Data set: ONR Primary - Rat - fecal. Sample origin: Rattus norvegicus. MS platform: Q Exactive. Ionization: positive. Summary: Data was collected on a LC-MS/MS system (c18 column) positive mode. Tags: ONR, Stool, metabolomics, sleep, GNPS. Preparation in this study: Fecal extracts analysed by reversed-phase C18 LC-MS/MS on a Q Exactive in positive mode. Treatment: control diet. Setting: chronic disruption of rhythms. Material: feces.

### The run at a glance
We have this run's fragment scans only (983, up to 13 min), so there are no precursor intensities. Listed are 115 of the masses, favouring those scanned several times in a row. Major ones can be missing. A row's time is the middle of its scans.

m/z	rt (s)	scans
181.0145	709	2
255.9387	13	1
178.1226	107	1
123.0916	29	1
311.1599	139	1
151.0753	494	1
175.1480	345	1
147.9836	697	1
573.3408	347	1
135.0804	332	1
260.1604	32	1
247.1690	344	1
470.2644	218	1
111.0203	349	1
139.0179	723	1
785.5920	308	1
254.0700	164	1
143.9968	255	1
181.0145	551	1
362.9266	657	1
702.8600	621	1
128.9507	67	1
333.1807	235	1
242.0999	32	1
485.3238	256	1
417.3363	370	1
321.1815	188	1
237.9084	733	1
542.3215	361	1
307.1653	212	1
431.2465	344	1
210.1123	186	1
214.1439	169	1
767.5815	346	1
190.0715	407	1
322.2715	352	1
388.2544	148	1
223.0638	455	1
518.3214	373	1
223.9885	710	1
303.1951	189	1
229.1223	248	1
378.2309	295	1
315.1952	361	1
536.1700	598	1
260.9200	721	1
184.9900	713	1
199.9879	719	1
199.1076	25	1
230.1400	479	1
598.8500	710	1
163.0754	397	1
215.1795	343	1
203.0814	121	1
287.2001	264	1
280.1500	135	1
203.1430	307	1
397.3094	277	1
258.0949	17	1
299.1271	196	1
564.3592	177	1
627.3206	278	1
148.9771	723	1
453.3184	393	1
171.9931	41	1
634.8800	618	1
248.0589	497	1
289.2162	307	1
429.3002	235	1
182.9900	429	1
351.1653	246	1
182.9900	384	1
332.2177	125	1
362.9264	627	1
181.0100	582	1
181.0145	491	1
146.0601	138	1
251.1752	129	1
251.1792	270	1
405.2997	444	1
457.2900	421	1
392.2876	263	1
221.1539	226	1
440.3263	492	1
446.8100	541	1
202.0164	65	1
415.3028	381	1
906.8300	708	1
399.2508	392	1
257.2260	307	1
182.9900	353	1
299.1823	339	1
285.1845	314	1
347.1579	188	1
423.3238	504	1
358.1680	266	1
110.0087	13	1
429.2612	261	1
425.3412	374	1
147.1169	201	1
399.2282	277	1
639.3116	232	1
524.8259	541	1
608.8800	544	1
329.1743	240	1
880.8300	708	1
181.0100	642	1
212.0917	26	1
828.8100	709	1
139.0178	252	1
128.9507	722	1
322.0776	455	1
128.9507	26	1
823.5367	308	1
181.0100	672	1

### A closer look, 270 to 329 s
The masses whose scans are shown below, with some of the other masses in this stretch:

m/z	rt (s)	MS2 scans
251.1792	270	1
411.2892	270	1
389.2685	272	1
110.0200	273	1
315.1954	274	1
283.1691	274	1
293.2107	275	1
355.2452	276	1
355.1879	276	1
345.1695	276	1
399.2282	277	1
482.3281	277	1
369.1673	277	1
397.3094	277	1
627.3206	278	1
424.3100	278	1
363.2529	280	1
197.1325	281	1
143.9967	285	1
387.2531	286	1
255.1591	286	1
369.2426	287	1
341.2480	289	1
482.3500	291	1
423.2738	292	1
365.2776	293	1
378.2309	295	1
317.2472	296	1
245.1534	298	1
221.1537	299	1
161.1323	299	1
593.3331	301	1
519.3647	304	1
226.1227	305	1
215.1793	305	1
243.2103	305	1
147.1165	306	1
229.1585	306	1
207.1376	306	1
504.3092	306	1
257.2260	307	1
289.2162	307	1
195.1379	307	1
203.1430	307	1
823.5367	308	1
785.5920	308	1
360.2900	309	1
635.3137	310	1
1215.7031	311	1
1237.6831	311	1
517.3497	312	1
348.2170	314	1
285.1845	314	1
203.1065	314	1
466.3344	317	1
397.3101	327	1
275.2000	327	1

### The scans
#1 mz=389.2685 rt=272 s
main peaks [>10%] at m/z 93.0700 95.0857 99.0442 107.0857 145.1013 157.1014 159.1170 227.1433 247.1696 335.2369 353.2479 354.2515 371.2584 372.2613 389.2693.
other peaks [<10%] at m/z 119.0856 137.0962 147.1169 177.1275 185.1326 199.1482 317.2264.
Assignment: Ion formula C24H37O4+; adduct and structure open. Class: Steroids and steroid derivatives.
Peak formulas, by exact mass: 93.0700 C7H9+; 95.0857 C7H11+; 99.0442 C5H7O2+; 107.0857 C8H11+; 119.0856 C9H11+; 137.0962 C9H13O+; 145.1013 C11H13+; 147.1169 C11H15+; 157.1014 C12H13+; 159.1170 C12H15+; 177.1275 C12H17O+; 185.1326 C14H17+; 199.1482 C15H19+; 227.1433 C16H19O+; 247.1696 C16H23O2+; 317.2264 C24H29+; 335.2369 C24H31O+; 353.2479 C24H33O2+; 371.2584 C24H35O3+; 389.2693 C24H37O4+ precursor

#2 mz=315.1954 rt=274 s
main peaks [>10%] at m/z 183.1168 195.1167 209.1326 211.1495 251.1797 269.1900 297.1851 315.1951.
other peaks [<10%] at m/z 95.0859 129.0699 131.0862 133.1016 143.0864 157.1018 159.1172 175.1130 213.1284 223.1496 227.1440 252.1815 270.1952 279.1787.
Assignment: Ion formula C20H27O3+; adduct and structure open. Class: Prenol lipids.
Peak formulas, by exact mass: 95.0859 C7H11+; 129.0699 C10H9+; 131.0862 C10H11+; 133.1016 C10H13+; 143.0864 C11H11+; 157.1018 C12H13+; 159.1172 C12H15+; 183.1168 C14H15+; 195.1167 C15H15+; 209.1326 C16H17+; 213.1284 C15H17O+; 227.1440 C16H19O+; 251.1797 C19H23+; 269.1900 C19H25O+; 297.1851 C20H25O2+; 315.1951 C20H27O3+ precursor

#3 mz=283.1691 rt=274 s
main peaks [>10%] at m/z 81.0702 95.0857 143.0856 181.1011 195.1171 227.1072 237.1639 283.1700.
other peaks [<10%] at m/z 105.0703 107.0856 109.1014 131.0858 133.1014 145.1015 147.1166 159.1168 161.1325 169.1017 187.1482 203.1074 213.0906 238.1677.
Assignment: Ion formula C19H23O2+; adduct and structure open.
Peak formulas, by exact mass: 81.0702 C6H9+; 95.0857 C7H11+; 105.0703 C8H9+; 107.0856 C8H11+; 109.1014 C8H13+; 131.0858 C10H11+; 133.1014 C10H13+; 143.0856 C11H11+; 145.1015 C11H13+; 147.1166 C11H15+; 159.1168 C12H15+; 161.1325 C12H17+; 169.1017 C13H13+; 181.1011 C14H13+; 187.1482 C14H19+; 195.1171 C15H15+; 203.1074 C13H15O2+; 213.0906 C14H13O2+; 227.1072 C15H15O2+; 237.1639 C18H21+; 283.1700 C19H23O2+ precursor

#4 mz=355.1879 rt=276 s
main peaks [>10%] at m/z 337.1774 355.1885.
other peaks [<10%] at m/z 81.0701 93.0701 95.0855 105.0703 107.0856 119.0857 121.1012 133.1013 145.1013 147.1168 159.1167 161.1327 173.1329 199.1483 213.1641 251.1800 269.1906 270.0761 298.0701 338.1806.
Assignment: Ion C20H28NaO4+, likely [M+Na]+ of C20H28O4; structure open. Class: Prenol lipids.
Peak formulas, by exact mass: 133.1013 C10H13+; 145.1013 C11H13+; 159.1167 C12H15+; 269.1906 C19H25O+; 337.1774 C20H26NaO3+; 355.1885 C20H28NaO4+ precursor

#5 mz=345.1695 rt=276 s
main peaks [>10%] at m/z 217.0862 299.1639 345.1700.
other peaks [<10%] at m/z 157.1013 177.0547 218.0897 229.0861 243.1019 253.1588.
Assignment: Ion formula C20H25O5+; adduct and structure open. Class: Prenol lipids.
Peak formulas, by exact mass: 157.1013 C12H13+; 177.0547 C10H9O3+; 217.0862 C13H13O3+; 229.0861 C14H13O3+; 243.1019 C15H15O3+; 253.1588 C18H21O+; 299.1639 C19H23O3+; 345.1700 C20H25O5+ precursor

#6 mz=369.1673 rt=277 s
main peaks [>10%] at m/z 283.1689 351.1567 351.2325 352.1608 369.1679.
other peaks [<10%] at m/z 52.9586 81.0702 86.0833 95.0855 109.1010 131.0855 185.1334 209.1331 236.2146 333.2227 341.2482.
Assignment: Ion C20H26NaO5+, likely [M+Na]+ of C20H26O5; structure open.
Peak formulas, by exact mass: 81.0702 C6H9+; 95.0855 C7H11+; 109.1010 C8H13+; 131.0855 C10H11+; 185.1334 C14H17+; 209.1331 C16H17+; 283.1689 C19H23O2+; 351.1567 C20H24NaO4+; 369.1679 C20H26NaO5+ precursor

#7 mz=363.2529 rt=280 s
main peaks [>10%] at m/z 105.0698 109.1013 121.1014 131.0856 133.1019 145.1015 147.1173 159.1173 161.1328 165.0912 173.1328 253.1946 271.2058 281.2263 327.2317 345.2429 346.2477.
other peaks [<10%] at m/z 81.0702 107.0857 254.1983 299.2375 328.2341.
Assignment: Ion C22H35O4+, likely [M+H]+ of C22H34O4; structure open. Class: Steroids and steroid derivatives.
Chance of each structure: Dinorhyocholic acid, CC(C(=O)O)C1CCC2C3C(O)C(O)C4CC(O)CCC4(C)C3CCC12C as [M+H-H2O]+: 0.12; CC1C(=O)OC2CC3C4CCC5CC(O)C(O)CC5(C)C4CCC3(C)C21 as [M+H]+: 0.09; CC(C(=O)O)C1CCC2C3CCC4CC(O)CCC4(C)C3C(=O)CC12C as [M+H]+: 0.08; Dinoravicholic acid, CC(C(=O)O)C1C(O)CC2C3C(O)CC4CC(O)CCC4(C)C3CCC21C as [M+H-H2O]+: 0.07; other: 0.64
Peak formulas, by exact mass: 81.0702 C6H9+; 105.0698 C8H9+; 107.0857 C8H11+; 109.1013 C8H13+; 121.1014 C9H13+; 131.0856 C10H11+; 133.1019 C10H13+; 145.1015 C11H13+; 147.1173 C11H15+; 159.1173 C12H15+; 161.1328 C12H17+; 165.0912 C10H13O2+; 173.1328 C13H17+; 253.1946 C19H25+; 271.2058 C19H27O+; 281.2263 C21H29+; 299.2375 C21H31O+; 327.2317 C22H31O2+; 345.2429 C22H33O3+

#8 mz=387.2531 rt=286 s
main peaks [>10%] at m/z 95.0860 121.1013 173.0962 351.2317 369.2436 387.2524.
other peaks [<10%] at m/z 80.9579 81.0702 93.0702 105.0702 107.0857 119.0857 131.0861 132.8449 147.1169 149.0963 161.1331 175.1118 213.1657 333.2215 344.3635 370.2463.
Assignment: Ion C24H35O4+, likely [M+H]+ of C24H34O4; structure open. Class: Steroids and steroid derivatives.
Peak formulas, by exact mass: 81.0702 C6H9+; 93.0702 C7H9+; 95.0860 C7H11+; 105.0702 C8H9+; 107.0857 C8H11+; 119.0857 C9H11+; 121.1013 C9H13+; 131.0861 C10H11+; 147.1169 C11H15+; 149.0963 C10H13O+; 161.1331 C12H17+; 173.0962 C12H13O+; 175.1118 C12H15O+; 333.2215 C24H29O+; 351.2317 C24H31O2+; 369.2436 C24H33O3+; 387.2524 C24H35O4+ precursor

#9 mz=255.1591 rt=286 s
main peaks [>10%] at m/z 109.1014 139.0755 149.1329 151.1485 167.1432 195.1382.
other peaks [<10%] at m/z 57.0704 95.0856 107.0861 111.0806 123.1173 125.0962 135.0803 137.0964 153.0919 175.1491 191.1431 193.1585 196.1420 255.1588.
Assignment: Ion C14H23O4+, likely [M+H]+ of C14H22O4; structure open.
Peak formulas, by exact mass: 57.0704 C4H9+; 95.0856 C7H11+; 109.1014 C8H13+; 125.0962 C8H13O+; 135.0803 C9H11O+; 137.0964 C9H13O+; 139.0755 C8H11O2+; 149.1329 C11H17+; 151.1485 C11H19+; 167.1432 C11H19O+; 191.1431 C13H19O+; 193.1585 C13H21O+; 195.1382 C12H19O2+; 255.1588 C14H23O4+ precursor

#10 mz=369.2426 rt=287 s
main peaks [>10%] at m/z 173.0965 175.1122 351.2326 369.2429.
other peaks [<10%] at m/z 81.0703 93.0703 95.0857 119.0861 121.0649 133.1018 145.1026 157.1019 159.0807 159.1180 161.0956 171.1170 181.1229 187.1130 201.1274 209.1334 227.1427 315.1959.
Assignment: Ion formula C24H33O3+; adduct and structure open. Class: Steroids and steroid derivatives.
Peak formulas, by exact mass: 81.0703 C6H9+; 93.0703 C7H9+; 95.0857 C7H11+; 119.0861 C9H11+; 121.0649 C8H9O+; 133.1018 C10H13+; 157.1019 C12H13+; 159.0807 C11H11O+; 159.1180 C12H15+; 161.0956 C11H13O+; 171.1170 C13H15+; 173.0965 C12H13O+; 175.1122 C12H15O+; 181.1229 C11H17O2+; 201.1274 C14H17O+; 209.1334 C16H17+; 227.1427 C16H19O+; 315.1959 C20H27O3+; 351.2326 C24H31O2+; 369.2429 C24H33O3+ precursor

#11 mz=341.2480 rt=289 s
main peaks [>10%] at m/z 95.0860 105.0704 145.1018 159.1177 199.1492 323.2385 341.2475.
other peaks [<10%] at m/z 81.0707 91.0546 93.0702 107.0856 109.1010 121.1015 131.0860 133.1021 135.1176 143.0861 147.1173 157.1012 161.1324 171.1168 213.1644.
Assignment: Ion formula C23H33O2+; adduct and structure open. Class: Steroids and steroid derivatives.
Peak formulas, by exact mass: 81.0707 C6H9+; 91.0546 C7H7+; 93.0702 C7H9+; 95.0860 C7H11+; 105.0704 C8H9+; 107.0856 C8H11+; 109.1010 C8H13+; 121.1015 C9H13+; 131.0860 C10H11+; 133.1021 C10H13+; 135.1176 C10H15+; 143.0861 C11H11+; 145.1018 C11H13+; 147.1173 C11H15+; 157.1012 C12H13+; 159.1177 C12H15+; 161.1324 C12H17+; 171.1168 C13H15+; 199.1492 C15H19+; 213.1644 C16H21+; 323.2385 C23H31O+; 341.2475 C23H33O2+ precursor

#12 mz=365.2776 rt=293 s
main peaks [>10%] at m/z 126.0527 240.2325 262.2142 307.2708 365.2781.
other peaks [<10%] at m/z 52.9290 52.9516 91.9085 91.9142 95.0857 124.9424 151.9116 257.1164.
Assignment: Lauramidopropyl betaine, CCCCCCCCCCCC(=O)NCCC[N+](C)(C)CC(=O)[O-] or a close isomer (C19H38N2O3, [M+Na]+). Another ion of the same compound would help confirm this.
Peak formulas, by exact mass: 95.0857 C7H11+; 126.0527 C4H9NNaO2+; 240.2325 C15H30NO+; 262.2142 C15H29NNaO+; 365.2781 C19H38N2NaO3+ precursor

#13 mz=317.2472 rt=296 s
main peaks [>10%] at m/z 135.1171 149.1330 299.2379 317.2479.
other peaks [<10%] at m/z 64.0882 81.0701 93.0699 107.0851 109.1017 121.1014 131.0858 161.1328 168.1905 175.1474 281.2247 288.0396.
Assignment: Ion C21H33O2+, likely [M+H]+ of C21H32O2; structure open.
Chance of each structure for C21H32O2 [M+H]+: 5beta-pregnan-3,20-dione, CC(=O)C1CCC2C3CCC4CC(=O)CCC4(C)C3CCC12C: 0.38; C=CC12CCC(O)CC1=CCC1C2CCC2(C)C1CCC2(C)O: 0.08; pregn-20-yne-3,17-diol, (3alpha,5beta,17alpha)-, C#CC1(O)CCC2C3CCC4CC(O)CCC4(C)C3CCC21C: 0.04; other: 0.50
Peak formulas, by exact mass: 81.0701 C6H9+; 93.0699 C7H9+; 107.0851 C8H11+; 109.1017 C8H13+; 121.1014 C9H13+; 131.0858 C10H11+; 135.1171 C10H15+; 149.1330 C11H17+; 161.1328 C12H17+; 175.1474 C13H19+; 299.2379 C21H31O+; 317.2479 C21H33O2+ precursor

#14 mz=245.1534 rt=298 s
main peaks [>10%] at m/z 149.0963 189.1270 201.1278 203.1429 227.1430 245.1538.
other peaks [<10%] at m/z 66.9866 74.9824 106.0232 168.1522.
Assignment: Ion formula C16H21O2+; adduct and structure open. Class: Benzopyrans.
Peak formulas, by exact mass: 149.0963 C10H13O+; 189.1270 C13H17O+; 201.1278 C14H17O+; 203.1429 C14H19O+; 227.1430 C16H19O+; 245.1538 C16H21O2+ precursor

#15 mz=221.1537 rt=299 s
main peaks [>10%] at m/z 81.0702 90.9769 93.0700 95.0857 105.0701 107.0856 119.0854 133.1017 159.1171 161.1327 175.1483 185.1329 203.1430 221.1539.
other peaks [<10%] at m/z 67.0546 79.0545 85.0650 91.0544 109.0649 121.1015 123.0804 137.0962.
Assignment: Ion formula C14H21O2+; adduct and structure open.
Peak formulas, by exact mass: 67.0546 C5H7+; 79.0545 C6H7+; 81.0702 C6H9+; 85.0650 C5H9O+; 91.0544 C7H7+; 93.0700 C7H9+; 95.0857 C7H11+; 105.0701 C8H9+; 107.0856 C8H11+; 109.0649 C7H9O+; 119.0854 C9H11+; 121.1015 C9H13+; 123.0804 C8H11O+; 133.1017 C10H13+; 137.0962 C9H13O+; 159.1171 C12H15+; 161.1327 C12H17+; 175.1483 C13H19+; 185.1329 C14H17+; 203.1430 C14H19O+; 221.1539 C14H21O2+ precursor

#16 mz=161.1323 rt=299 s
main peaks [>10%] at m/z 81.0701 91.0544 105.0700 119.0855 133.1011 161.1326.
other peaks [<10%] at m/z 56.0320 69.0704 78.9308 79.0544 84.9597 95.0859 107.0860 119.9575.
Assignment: Ion formula C12H17+; adduct and structure open.
Peak formulas, by exact mass: 69.0704 C5H9+; 79.0544 C6H7+; 81.0701 C6H9+; 91.0544 C7H7+; 95.0859 C7H11+; 105.0700 C8H9+; 107.0860 C8H11+; 119.0855 C9H11+; 133.1011 C10H13+; 161.1326 C12H17+ precursor

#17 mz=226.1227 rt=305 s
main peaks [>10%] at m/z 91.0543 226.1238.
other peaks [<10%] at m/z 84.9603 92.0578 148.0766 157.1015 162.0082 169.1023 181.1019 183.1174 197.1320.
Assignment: Ion formula C15H16NO+; adduct and structure open.
Peak formulas, by exact mass: 91.0543 C7H7+; 148.0766 C9H10NO+; 169.1023 C13H13+; 181.1019 C14H13+; 183.1174 C14H15+; 226.1238 C15H16NO+ precursor

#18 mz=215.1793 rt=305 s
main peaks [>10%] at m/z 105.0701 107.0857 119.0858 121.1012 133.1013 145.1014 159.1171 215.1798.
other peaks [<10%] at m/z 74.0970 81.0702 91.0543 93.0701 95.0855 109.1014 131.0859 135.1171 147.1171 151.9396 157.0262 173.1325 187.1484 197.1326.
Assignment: Ion formula C16H23+; adduct and structure open. Possibly formed in the source.
Peak formulas, by exact mass: 81.0702 C6H9+; 91.0543 C7H7+; 93.0701 C7H9+; 95.0855 C7H11+; 105.0701 C8H9+; 107.0857 C8H11+; 109.1014 C8H13+; 119.0858 C9H11+; 121.1012 C9H13+; 131.0859 C10H11+; 133.1013 C10H13+; 135.1171 C10H15+; 145.1014 C11H13+; 147.1171 C11H15+; 159.1171 C12H15+; 173.1325 C13H17+; 187.1484 C14H19+; 215.1798 C16H23+ precursor

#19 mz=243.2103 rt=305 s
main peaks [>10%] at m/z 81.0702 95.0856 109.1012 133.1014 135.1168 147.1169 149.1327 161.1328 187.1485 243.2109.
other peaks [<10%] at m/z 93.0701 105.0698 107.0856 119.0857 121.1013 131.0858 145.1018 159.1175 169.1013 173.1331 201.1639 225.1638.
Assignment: Ion formula C18H27+; adduct and structure open.
Peak formulas, by exact mass: 81.0702 C6H9+; 93.0701 C7H9+; 95.0856 C7H11+; 105.0698 C8H9+; 107.0856 C8H11+; 109.1012 C8H13+; 119.0857 C9H11+; 121.1013 C9H13+; 131.0858 C10H11+; 133.1014 C10H13+; 135.1168 C10H15+; 145.1018 C11H13+; 147.1169 C11H15+; 149.1327 C11H17+; 159.1175 C12H15+; 161.1328 C12H17+; 173.1331 C13H17+; 187.1485 C14H19+; 201.1639 C15H21+; 243.2109 C18H27+ precursor

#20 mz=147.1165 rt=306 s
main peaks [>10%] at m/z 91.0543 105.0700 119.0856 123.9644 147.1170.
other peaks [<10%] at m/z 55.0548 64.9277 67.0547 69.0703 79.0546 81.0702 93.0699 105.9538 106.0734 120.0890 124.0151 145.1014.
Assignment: Ion formula C11H15+; adduct and structure open.
Peak formulas, by exact mass: 55.0548 C4H7+; 67.0547 C5H7+; 69.0703 C5H9+; 79.0546 C6H7+; 81.0702 C6H9+; 91.0543 C7H7+; 93.0699 C7H9+; 105.0700 C8H9+; 119.0856 C9H11+; 147.1170 C11H15+ precursor

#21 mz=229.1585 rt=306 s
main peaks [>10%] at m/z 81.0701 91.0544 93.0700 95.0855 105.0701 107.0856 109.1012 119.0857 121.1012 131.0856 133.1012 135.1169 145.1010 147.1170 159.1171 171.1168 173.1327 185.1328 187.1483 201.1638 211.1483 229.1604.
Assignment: Ion formula C16H21O+; adduct and structure open.
Peak formulas, by exact mass: 81.0701 C6H9+; 91.0544 C7H7+; 93.0700 C7H9+; 95.0855 C7H11+; 105.0701 C8H9+; 107.0856 C8H11+; 109.1012 C8H13+; 119.0857 C9H11+; 121.1012 C9H13+; 131.0856 C10H11+; 133.1012 C10H13+; 135.1169 C10H15+; 145.1010 C11H13+; 147.1170 C11H15+; 159.1171 C12H15+; 171.1168 C13H15+; 173.1327 C13H17+; 185.1328 C14H17+; 187.1483 C14H19+; 201.1638 C15H21+; 211.1483 C16H19+; 229.1604 C16H21O+ precursor

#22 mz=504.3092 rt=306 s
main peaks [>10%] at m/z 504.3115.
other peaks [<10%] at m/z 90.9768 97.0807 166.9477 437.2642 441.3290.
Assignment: Tentative composition C27H47NNaO4S+. Another ion of the same compound would help confirm this.

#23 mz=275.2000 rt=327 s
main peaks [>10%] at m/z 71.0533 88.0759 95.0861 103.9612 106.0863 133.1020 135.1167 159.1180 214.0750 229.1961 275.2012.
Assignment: Tentative composition C18H27O2+.
Peak formulas, by exact mass: 95.0861 C7H11+; 133.1020 C10H13+; 135.1167 C10H15+; 159.1180 C12H15+; 229.1961 C17H25+; 275.2012 C18H27O2+ precursor

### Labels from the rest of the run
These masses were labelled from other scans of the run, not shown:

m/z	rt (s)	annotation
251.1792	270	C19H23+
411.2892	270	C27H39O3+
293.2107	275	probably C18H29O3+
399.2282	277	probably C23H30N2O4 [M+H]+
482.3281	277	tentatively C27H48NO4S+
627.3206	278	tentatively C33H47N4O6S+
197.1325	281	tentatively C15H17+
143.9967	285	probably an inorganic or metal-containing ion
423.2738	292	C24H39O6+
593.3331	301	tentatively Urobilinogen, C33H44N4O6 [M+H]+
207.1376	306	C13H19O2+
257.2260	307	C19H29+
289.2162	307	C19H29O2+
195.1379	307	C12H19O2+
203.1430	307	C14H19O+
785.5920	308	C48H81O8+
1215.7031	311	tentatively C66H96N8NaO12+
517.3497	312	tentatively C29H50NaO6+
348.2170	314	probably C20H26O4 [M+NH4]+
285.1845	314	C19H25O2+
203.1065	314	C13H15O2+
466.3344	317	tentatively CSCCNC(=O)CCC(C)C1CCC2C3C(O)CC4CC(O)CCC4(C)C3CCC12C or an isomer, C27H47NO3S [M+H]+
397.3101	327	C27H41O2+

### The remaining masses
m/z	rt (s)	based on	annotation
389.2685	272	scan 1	C24H37O4+
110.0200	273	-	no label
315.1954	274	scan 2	C20H27O3+
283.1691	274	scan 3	C19H23O2+
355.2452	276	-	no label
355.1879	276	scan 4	probably C20H28O4 [M+Na]+
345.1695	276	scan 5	C20H25O5+
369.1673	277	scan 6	probably C20H26O5 [M+Na]+
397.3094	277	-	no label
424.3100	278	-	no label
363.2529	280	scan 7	probably C22H34O4 [M+H]+
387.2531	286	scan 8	probably C24H34O4 [M+H]+
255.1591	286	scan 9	probably C14H22O4 [M+H]+
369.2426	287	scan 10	C24H33O3+
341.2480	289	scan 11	C23H33O2+
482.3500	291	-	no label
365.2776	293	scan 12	likely Lauramidopropyl betaine or an isomer, C19H38N2O3 [M+Na]+, usually a lab contaminant
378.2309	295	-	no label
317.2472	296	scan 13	probably C21H32O2 [M+H]+
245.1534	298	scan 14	C16H21O2+
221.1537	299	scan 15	C14H21O2+
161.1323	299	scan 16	C12H17+
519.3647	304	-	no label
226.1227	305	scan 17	C15H16NO+
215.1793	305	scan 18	C16H23+
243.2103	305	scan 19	C18H27+
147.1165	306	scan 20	C11H15+
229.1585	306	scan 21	C16H21O+
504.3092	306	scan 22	tentatively C27H47NNaO4S+
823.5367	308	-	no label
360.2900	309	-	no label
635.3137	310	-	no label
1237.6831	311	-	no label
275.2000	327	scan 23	tentatively C18H27O2+